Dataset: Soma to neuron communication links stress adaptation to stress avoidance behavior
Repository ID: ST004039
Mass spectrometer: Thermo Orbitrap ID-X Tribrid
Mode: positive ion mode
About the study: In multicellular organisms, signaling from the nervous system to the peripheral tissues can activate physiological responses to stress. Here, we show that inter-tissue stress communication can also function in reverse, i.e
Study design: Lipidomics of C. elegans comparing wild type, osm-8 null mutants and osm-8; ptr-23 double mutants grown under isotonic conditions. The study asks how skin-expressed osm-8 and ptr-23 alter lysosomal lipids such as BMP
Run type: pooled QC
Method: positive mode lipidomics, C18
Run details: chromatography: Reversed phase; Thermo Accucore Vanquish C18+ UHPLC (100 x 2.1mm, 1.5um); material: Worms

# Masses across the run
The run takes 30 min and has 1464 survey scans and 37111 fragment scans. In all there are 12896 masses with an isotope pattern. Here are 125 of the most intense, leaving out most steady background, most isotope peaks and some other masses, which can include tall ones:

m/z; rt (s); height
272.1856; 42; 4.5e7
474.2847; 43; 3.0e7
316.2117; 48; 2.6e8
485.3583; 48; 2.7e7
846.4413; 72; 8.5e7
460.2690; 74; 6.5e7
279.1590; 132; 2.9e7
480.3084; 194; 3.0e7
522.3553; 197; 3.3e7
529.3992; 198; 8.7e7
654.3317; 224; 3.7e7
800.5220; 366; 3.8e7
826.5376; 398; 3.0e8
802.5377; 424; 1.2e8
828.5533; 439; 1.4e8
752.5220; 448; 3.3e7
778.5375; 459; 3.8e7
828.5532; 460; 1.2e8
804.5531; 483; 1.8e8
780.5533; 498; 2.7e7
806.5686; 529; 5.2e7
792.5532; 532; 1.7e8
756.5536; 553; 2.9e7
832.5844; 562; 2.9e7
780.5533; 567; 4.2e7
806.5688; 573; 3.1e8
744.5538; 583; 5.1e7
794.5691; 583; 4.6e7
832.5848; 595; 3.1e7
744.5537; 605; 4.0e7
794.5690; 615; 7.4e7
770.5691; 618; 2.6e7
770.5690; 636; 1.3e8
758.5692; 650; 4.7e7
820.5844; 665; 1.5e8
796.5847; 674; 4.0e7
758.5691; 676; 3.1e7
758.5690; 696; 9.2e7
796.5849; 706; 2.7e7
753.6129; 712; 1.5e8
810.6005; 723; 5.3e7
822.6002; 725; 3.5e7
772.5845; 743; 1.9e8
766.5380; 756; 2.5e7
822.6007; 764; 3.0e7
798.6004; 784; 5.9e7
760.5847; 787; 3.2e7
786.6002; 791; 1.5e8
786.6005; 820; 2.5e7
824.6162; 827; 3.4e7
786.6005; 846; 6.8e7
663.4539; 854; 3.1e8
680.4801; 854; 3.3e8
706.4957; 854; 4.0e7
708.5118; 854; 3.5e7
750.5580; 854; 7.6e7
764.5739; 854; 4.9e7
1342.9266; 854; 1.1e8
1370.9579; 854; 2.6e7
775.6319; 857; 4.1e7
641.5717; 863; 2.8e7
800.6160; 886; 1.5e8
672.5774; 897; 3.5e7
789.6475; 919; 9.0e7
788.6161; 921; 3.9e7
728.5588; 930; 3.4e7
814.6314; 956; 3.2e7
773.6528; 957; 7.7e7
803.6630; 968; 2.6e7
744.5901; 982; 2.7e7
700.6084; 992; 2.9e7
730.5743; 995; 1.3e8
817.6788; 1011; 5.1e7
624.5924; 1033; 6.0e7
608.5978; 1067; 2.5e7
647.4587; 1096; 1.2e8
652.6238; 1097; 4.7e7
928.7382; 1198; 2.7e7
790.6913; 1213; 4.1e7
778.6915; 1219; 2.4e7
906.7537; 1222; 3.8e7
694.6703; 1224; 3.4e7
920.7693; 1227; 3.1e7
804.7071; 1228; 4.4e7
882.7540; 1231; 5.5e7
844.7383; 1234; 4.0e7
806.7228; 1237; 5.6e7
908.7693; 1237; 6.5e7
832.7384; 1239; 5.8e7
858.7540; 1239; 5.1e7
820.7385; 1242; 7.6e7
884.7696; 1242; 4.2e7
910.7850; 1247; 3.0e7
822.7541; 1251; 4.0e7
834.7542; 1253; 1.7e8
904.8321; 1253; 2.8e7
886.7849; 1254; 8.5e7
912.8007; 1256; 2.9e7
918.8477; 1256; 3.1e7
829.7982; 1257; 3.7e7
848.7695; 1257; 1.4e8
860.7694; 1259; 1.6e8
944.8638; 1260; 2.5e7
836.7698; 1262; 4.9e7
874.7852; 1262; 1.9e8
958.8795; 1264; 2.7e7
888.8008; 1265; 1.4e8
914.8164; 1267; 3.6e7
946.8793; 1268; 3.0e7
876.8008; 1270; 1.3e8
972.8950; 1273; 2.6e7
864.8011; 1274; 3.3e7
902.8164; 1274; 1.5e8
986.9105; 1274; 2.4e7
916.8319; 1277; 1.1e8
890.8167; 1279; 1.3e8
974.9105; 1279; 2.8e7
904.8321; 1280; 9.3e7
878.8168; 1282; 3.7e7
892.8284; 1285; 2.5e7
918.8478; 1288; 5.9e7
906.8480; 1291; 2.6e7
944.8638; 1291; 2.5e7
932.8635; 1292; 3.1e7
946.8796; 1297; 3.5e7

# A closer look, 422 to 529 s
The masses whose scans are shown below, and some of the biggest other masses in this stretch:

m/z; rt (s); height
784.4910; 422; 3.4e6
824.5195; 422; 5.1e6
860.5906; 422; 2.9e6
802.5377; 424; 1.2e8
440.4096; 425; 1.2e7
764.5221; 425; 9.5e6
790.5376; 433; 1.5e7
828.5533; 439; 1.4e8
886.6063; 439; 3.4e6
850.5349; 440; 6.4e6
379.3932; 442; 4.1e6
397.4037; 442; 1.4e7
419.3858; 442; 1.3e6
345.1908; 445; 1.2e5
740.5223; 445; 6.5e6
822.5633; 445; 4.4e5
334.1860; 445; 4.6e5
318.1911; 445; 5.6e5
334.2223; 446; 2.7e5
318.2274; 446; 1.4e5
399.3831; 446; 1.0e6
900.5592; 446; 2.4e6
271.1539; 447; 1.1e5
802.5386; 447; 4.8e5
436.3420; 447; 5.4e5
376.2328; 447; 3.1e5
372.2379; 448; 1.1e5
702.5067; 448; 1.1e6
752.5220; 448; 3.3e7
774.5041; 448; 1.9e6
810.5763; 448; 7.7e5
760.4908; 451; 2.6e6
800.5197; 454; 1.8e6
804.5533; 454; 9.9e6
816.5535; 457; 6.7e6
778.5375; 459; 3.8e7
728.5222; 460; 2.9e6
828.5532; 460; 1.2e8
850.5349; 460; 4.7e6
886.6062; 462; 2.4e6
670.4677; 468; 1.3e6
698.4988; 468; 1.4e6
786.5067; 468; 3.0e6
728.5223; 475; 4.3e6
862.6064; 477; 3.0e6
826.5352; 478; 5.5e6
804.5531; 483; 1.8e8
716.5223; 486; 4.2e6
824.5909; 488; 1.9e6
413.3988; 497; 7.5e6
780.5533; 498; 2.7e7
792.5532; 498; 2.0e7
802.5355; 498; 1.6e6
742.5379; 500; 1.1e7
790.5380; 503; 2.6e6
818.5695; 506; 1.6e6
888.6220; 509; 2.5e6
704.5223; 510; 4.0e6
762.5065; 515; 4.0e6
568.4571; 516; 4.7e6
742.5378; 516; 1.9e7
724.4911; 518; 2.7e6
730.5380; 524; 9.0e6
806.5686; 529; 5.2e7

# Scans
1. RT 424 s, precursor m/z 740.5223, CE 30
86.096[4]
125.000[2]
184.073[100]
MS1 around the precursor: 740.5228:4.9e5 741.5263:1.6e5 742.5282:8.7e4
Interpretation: The ion is C41H75NO8P+. (p = 1.00). Class: Glycerophospholipids.
Peaks:
184.073 C5H15NO4P+

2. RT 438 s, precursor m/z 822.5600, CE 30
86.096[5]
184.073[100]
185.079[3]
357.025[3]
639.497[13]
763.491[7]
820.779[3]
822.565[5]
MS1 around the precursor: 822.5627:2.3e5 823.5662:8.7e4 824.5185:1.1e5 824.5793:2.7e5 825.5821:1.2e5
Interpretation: Best ion formula, uncertain: C44H82NNaO9P+. (p = 0.88). Class: Glycerophospholipids. This ion alone may not settle the call.
Peaks:
86.096 C5H12N+
639.497 C41H67O5+
822.565 C44H82NNaO9P+ (precursor)

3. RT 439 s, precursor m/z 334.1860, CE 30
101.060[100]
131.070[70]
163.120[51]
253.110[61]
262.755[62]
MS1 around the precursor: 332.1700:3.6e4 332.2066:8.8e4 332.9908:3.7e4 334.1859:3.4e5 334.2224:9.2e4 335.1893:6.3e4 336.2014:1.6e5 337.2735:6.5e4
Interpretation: The ion is C15H28NO7+. A better scan would help confirm this. (p = 0.95).
Peaks:
101.060 C5H9O2+
131.070 C6H11O3+

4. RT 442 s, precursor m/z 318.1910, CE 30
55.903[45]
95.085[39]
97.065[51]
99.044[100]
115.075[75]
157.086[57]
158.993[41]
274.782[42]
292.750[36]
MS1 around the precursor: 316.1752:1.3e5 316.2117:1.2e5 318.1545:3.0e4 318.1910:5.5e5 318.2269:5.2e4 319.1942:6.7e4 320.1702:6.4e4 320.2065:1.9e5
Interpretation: The ion is C15H28NO6+. A better scan would help confirm this. (p = 0.96).
Peaks:
95.085 C7H11+
97.065 C6H9O+
99.044 C5H7O2+
115.075 C6H11O2+
157.086 C8H13O3+
158.993 C5H3O6+

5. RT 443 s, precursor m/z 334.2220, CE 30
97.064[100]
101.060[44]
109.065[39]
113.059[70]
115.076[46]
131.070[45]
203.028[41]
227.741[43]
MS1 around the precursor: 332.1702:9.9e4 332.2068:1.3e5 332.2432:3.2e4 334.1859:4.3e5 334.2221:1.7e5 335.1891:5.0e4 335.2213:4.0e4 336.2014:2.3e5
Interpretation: Likely formula C16H28O6 ([M+NH4]+, ion C16H32NO6+). (p = 0.73) The spectrum may be mixed.
Peaks:
97.064 C6H9O+
101.060 C5H9O2+
109.065 C7H9O+
113.059 C6H9O2+
115.076 C6H11O2+
131.070 C6H11O3+

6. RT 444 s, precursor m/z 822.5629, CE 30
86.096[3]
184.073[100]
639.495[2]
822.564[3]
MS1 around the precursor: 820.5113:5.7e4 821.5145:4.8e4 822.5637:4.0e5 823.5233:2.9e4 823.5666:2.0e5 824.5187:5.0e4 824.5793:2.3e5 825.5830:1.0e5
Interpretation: Best ion formula, uncertain: C44H82NNaO9P+. (p = 0.89) Class: Glycerophospholipids. This ion alone may not settle the call.

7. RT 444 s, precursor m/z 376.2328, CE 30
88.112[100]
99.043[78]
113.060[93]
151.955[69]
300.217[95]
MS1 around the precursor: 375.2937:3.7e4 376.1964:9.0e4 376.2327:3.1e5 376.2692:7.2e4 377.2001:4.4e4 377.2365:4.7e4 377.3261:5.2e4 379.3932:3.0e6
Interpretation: Best ion formula, uncertain: C18H34NO7+. (p = 0.90).
Peaks:
88.112 C5H14N+
99.043 C5H7O2+
113.060 C6H9O2+

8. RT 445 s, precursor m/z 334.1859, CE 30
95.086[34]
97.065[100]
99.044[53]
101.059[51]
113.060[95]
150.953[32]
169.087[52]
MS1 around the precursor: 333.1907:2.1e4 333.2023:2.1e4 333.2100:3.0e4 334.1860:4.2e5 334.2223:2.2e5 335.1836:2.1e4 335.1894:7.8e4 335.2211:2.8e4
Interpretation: The ion is C15H28NO7+. A better scan would help confirm this. (p = 0.93).
Peaks:
95.086 C7H11+
97.065 C6H9O+
99.044 C5H7O2+
101.059 C5H9O2+
113.060 C6H9O2+

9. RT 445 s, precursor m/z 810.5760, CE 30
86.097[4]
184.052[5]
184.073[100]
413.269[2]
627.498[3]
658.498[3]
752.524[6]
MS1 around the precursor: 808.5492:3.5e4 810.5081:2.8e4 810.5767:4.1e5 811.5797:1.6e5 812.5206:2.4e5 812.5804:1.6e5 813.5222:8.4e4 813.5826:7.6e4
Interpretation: Likely formula C42H82NO11P ([M+H]+, ion C42H83NO11P+). The selected precursor is its M+2 isotope peak. (p = 0.72)

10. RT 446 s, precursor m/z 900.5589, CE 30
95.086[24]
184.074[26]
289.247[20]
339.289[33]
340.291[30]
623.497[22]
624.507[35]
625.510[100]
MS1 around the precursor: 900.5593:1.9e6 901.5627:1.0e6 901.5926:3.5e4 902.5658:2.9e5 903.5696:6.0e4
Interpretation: Best ion formula, uncertain: C47H83NO13P+. (p = 0.89). Class: Glycerophospholipids. A better scan would help confirm this.
Peaks:
95.086 C7H11+
184.074 C5H15NO4P+
339.289 C21H39O3+

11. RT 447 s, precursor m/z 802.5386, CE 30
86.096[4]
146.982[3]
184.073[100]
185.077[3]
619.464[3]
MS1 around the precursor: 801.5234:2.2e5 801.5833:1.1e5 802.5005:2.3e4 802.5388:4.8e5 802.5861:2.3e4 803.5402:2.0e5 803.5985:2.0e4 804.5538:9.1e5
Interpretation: Likely formula C46H76NO8P ([M+H]+, ion C46H77NO8P+). (p = 0.83). Class: Glycerophospholipids. A better scan would help confirm this.
Peaks:
86.096 C5H12N+
184.073 C5H15NO4P+

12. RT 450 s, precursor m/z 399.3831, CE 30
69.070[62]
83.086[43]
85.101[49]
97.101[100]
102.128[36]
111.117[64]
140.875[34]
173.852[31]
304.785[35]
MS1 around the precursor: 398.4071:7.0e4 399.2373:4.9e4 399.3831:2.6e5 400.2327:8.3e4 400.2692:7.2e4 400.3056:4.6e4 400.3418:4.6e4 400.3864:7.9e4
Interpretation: Likely formula C25H50O3 ([M+H]+, ion C25H51O3+). (p = 0.74).
Peaks:
69.070 C5H9+
83.086 C6H11+
85.101 C6H13+
97.101 C7H13+
111.117 C8H15+
Chance of each structure for C25H50O3 [M+H]+:
Methyl (2R)-2-hydroxytetracosanoate, CCCCCCCCCCCCCCCCCCCCCCC(O)C(=O)OC (11%)
2-hydroxypentacosanoic acid, CCCCCCCCCCCCCCCCCCCCCCCC(O)C(=O)O (8%)
13-hydroxypentacosanoic acid, CCCCCCCCCCCCC(O)CCCCCCCCCCCC(=O)O (in silico) (4%)
other (77%)

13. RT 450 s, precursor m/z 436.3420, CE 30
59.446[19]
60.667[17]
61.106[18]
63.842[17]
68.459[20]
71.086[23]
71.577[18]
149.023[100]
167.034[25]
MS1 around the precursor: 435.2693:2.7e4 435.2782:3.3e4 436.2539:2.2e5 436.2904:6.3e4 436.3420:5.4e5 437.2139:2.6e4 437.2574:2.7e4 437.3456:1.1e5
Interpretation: Likely formula C26H42O4 ([M+NH4]+, ion C26H46NO4+). (p = 0.93). Class: Benzene and substituted derivatives.
Peaks:
71.086 C5H11+
149.023 C8H5O3+
167.034 C8H7O4+
Chance of each structure for C26H42O4 [M+NH4]+:
Dinonyl phthalate, CCCCCCCCCOC(=O)c1ccccc1C(=O)OCCCCCCCCC (11%)
Octyl decyl phthalate, CCCCCCCCCCOC(=O)c1ccccc1C(=O)OCCCCCCCC (5%)
1-O-heptyl 2-O-undecyl benzene-1,2-dicarboxylate, CCCCCCCCCCCOC(=O)c1ccccc1C(=O)OCCCCCCC (4%)
bis(2-ethylheptyl) benzene-1,2-dicarboxylate, CCCCCC(CC)COC(=O)c1ccccc1C(=O)OCC(CC)CCCCC (3%)
other (77%)

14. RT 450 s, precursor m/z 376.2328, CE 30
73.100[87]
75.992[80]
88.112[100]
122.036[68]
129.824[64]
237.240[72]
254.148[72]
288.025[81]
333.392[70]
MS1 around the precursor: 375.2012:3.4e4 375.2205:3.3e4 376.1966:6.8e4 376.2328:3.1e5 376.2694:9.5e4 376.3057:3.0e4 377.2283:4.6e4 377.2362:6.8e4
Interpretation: Best ion formula, uncertain: C18H34NO7+. A better scan would help confirm this. Much of the strong signal is not assigned to this ion.

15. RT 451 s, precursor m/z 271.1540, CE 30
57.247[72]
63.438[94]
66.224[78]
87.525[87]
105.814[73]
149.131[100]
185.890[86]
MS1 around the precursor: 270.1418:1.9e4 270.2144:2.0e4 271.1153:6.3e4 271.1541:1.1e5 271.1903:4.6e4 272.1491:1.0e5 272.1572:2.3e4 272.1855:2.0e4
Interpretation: Best ion formula, uncertain: C14H23O5+. This ion alone may not settle the call. Much of the strong signal is not assigned to this ion.

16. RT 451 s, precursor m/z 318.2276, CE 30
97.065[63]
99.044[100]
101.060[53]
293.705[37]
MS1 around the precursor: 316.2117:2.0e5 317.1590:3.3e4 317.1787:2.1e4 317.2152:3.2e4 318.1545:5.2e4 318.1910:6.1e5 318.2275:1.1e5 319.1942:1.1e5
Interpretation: Best ion formula, uncertain: C16H32NO5+. A better scan would help confirm this. (p = 0.70) The spectrum may be mixed.
Peaks:
97.065 C6H9O+
99.044 C5H7O2+
101.060 C5H9O2+

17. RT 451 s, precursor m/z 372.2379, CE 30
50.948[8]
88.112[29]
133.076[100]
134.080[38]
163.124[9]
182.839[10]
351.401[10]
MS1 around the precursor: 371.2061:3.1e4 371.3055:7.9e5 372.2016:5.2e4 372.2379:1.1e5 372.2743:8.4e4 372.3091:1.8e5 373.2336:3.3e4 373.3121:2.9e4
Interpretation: Small ions: 133.076 C8H9N2+, 88.112 C5H14N+. No formula scored well. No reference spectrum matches. The spectrum may be mixed.

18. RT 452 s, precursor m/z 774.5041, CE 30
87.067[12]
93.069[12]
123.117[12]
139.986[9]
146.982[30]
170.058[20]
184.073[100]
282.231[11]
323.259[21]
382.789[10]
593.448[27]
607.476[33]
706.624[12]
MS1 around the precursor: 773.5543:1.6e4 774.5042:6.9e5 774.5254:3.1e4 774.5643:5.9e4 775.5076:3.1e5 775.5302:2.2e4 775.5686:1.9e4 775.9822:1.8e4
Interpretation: The ion is C42H74NNaO8P+. (p = 0.90). Class: Glycerophospholipids. This ion alone may not settle the call.
Peaks:
93.069 C7H9+
123.117 C9H15+
146.982 C2H5NaO4P+

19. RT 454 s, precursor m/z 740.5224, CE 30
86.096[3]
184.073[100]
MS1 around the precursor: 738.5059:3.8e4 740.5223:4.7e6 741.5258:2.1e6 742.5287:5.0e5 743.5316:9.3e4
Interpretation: Best ion formula, uncertain: C41H75NO8P+.
Peaks:
184.073 C5H15NO4P+

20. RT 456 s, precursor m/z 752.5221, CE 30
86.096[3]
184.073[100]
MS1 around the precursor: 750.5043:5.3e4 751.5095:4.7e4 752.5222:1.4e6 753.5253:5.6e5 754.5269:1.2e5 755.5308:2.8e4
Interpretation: Likely formula C42H74NO8P ([M+H]+, ion C42H75NO8P+). (p = 0.99). Class: Glycerophospholipids.
Peaks:
184.073 C5H15NO4P+

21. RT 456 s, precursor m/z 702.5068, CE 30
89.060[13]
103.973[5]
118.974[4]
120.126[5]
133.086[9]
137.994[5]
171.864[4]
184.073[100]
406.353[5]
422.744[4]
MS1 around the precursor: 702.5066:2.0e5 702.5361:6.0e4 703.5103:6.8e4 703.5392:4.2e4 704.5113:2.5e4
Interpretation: phosphatidylcholine; PC 30:2; C38H72NO8P; [M+H]+.
Peaks:
137.994 C2H5NO4P+
184.073 C5H15NO4P+

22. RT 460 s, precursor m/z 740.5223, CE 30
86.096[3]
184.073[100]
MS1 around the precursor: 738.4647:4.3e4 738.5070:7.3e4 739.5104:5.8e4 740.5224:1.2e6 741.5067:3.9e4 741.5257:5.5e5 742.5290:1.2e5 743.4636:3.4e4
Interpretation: Best ion formula, uncertain: C41H75NO8P+.
Peaks:
184.073 C5H15NO4P+

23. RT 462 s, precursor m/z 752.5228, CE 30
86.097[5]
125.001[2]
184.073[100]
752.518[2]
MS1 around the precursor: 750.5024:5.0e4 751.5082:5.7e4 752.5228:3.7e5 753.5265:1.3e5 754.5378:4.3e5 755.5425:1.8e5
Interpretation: PC 34:5, C42H74NO8P, [M+H]+; phosphatidylcholine by its class-specific fragments.
Peaks:
86.097 C5H12N+
184.073 C5H15NO4P+
752.518 C42H75NO8P+ (precursor)

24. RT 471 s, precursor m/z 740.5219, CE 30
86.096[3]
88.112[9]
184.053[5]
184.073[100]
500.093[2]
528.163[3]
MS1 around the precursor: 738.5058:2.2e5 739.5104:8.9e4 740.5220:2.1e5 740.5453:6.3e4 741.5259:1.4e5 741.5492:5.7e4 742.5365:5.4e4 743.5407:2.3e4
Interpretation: The ion is C41H75NO8P+. (p = 0.91). Class: Glycerophospholipids.
Peaks:
88.112 C5H14N+
184.073 C5H15NO4P+

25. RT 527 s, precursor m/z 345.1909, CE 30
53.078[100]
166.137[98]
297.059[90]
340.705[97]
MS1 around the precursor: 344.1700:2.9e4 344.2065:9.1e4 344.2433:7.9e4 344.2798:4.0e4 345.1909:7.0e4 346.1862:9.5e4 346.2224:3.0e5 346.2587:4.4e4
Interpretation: Best ion formula, uncertain: C17H29O7+. This ion alone may not settle the call. Much of the strong signal is not assigned to this ion.

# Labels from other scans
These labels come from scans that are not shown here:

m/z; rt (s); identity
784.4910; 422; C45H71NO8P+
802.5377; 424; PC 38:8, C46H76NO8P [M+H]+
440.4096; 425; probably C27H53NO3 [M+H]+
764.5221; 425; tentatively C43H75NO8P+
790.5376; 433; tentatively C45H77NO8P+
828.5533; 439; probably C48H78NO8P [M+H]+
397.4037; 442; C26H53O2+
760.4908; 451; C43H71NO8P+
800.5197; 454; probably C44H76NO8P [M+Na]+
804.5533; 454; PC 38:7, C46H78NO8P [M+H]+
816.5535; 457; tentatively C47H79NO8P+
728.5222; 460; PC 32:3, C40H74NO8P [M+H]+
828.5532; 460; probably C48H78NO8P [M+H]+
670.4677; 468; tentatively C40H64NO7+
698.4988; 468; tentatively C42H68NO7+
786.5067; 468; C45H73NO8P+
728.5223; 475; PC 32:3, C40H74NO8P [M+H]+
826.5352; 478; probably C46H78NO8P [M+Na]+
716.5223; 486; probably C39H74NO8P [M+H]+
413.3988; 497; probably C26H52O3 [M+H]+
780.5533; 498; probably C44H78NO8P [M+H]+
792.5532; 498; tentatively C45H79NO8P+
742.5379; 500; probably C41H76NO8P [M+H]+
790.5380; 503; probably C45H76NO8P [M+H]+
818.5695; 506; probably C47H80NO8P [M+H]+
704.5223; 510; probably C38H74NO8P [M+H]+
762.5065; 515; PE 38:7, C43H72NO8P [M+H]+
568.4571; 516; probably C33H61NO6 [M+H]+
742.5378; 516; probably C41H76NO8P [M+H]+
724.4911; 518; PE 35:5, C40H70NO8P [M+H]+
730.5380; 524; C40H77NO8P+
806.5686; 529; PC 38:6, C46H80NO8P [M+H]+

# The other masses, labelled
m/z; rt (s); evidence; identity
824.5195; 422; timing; probably [M+Na]+ of the molecule that gives 802.5377 (PC 38:8)
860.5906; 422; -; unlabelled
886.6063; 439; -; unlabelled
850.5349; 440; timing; probably [M+Na]+ of the molecule that gives 828.5533 (C48H78NO8P)
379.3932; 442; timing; probably [M+H-H2O]+ of the molecule that gives 397.4037 (C26H52O2)
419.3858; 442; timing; probably [M+Na]+ of the molecule that gives 397.4037 (C26H52O2)
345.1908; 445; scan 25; tentatively C17H29O7+ (the spectrum may be mixed)
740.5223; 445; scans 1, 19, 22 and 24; C41H75NO8P+
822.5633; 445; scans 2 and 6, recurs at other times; tentatively C44H82NNaO9P+ (perhaps background, or a peak's tail)
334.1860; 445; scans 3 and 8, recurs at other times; probably C15H28NO7+ (perhaps background, or a peak's tail)
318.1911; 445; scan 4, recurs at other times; probably C15H28NO6+ (perhaps background, or a peak's tail)
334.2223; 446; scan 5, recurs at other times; probably C16H28O6 [M+NH4]+ (the spectrum may be mixed) (perhaps background, or a peak's tail)
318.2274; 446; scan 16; tentatively C16H32NO5+ (the spectrum may be mixed)
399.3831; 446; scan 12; probably C25H50O3 [M+H]+
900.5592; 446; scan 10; tentatively C47H83NO13P+
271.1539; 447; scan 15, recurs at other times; tentatively C14H23O5+ (the spectrum may be mixed) (perhaps background, or a peak's tail)
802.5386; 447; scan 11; probably C46H76NO8P [M+H]+
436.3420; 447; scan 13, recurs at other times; probably C26H42O4 [M+NH4]+ (perhaps background, or a peak's tail)
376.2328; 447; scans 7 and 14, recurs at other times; tentatively C18H34NO7+ (perhaps background, or a peak's tail)
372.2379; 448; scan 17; unlabelled
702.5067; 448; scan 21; PC 30:2, C38H72NO8P [M+H]+
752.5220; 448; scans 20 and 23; PC 34:5, C42H74NO8P [M+H]+
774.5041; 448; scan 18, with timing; probably [M+Na]+ of the molecule that gives 752.5220 (PC 34:5)
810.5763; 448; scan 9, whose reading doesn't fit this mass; unlabelled
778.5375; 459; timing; probably [M+H]+ of the molecule that gives 800.5197 (C44H76NO8P)
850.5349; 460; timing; probably [M+Na]+ of the molecule that gives 828.5532 (C48H78NO8P)
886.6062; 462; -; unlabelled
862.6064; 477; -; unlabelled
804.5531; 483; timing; probably [M+H]+ of the molecule that gives 826.5352 (C46H78NO8P)
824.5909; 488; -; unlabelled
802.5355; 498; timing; probably [M+Na]+ of the molecule that gives 780.5533 (C44H78NO8P)
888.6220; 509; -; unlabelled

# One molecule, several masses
- At 424 s, 2 masses probably come from one molecule, PC 38:8 (C46H76NO8P): 802.5377 [M+H]+ and 824.5195 [M+Na]+.
- At 439 s, 2 masses probably come from one molecule, C48H78NO8P: 828.5533 [M+H]+ and 850.5349 [M+Na]+.
- At 442 s, 3 masses probably come from one molecule, C26H52O2: 397.4037 [M+H]+, 419.3858 [M+Na]+ and 379.3932 [M+H-H2O]+.
- At 448 s, 2 masses probably come from one molecule, PC 34:5 (C42H74NO8P): 752.5220 [M+H]+ and 774.5041 [M+Na]+.
- At 454 s, 2 masses probably come from one molecule, C44H76NO8P: 800.5197 [M+Na]+ and 778.5375 [M+H]+.
- At 460 s, 2 masses probably come from one molecule, C48H78NO8P: 828.5532 [M+H]+ and 850.5349 [M+Na]+.
- At 478 s, 2 masses probably come from one molecule, C46H78NO8P: 826.5352 [M+Na]+ and 804.5531 [M+H]+.
- At 498 s, 2 masses probably come from one molecule, C44H78NO8P: 780.5533 [M+H]+ and 802.5355 [M+Na]+.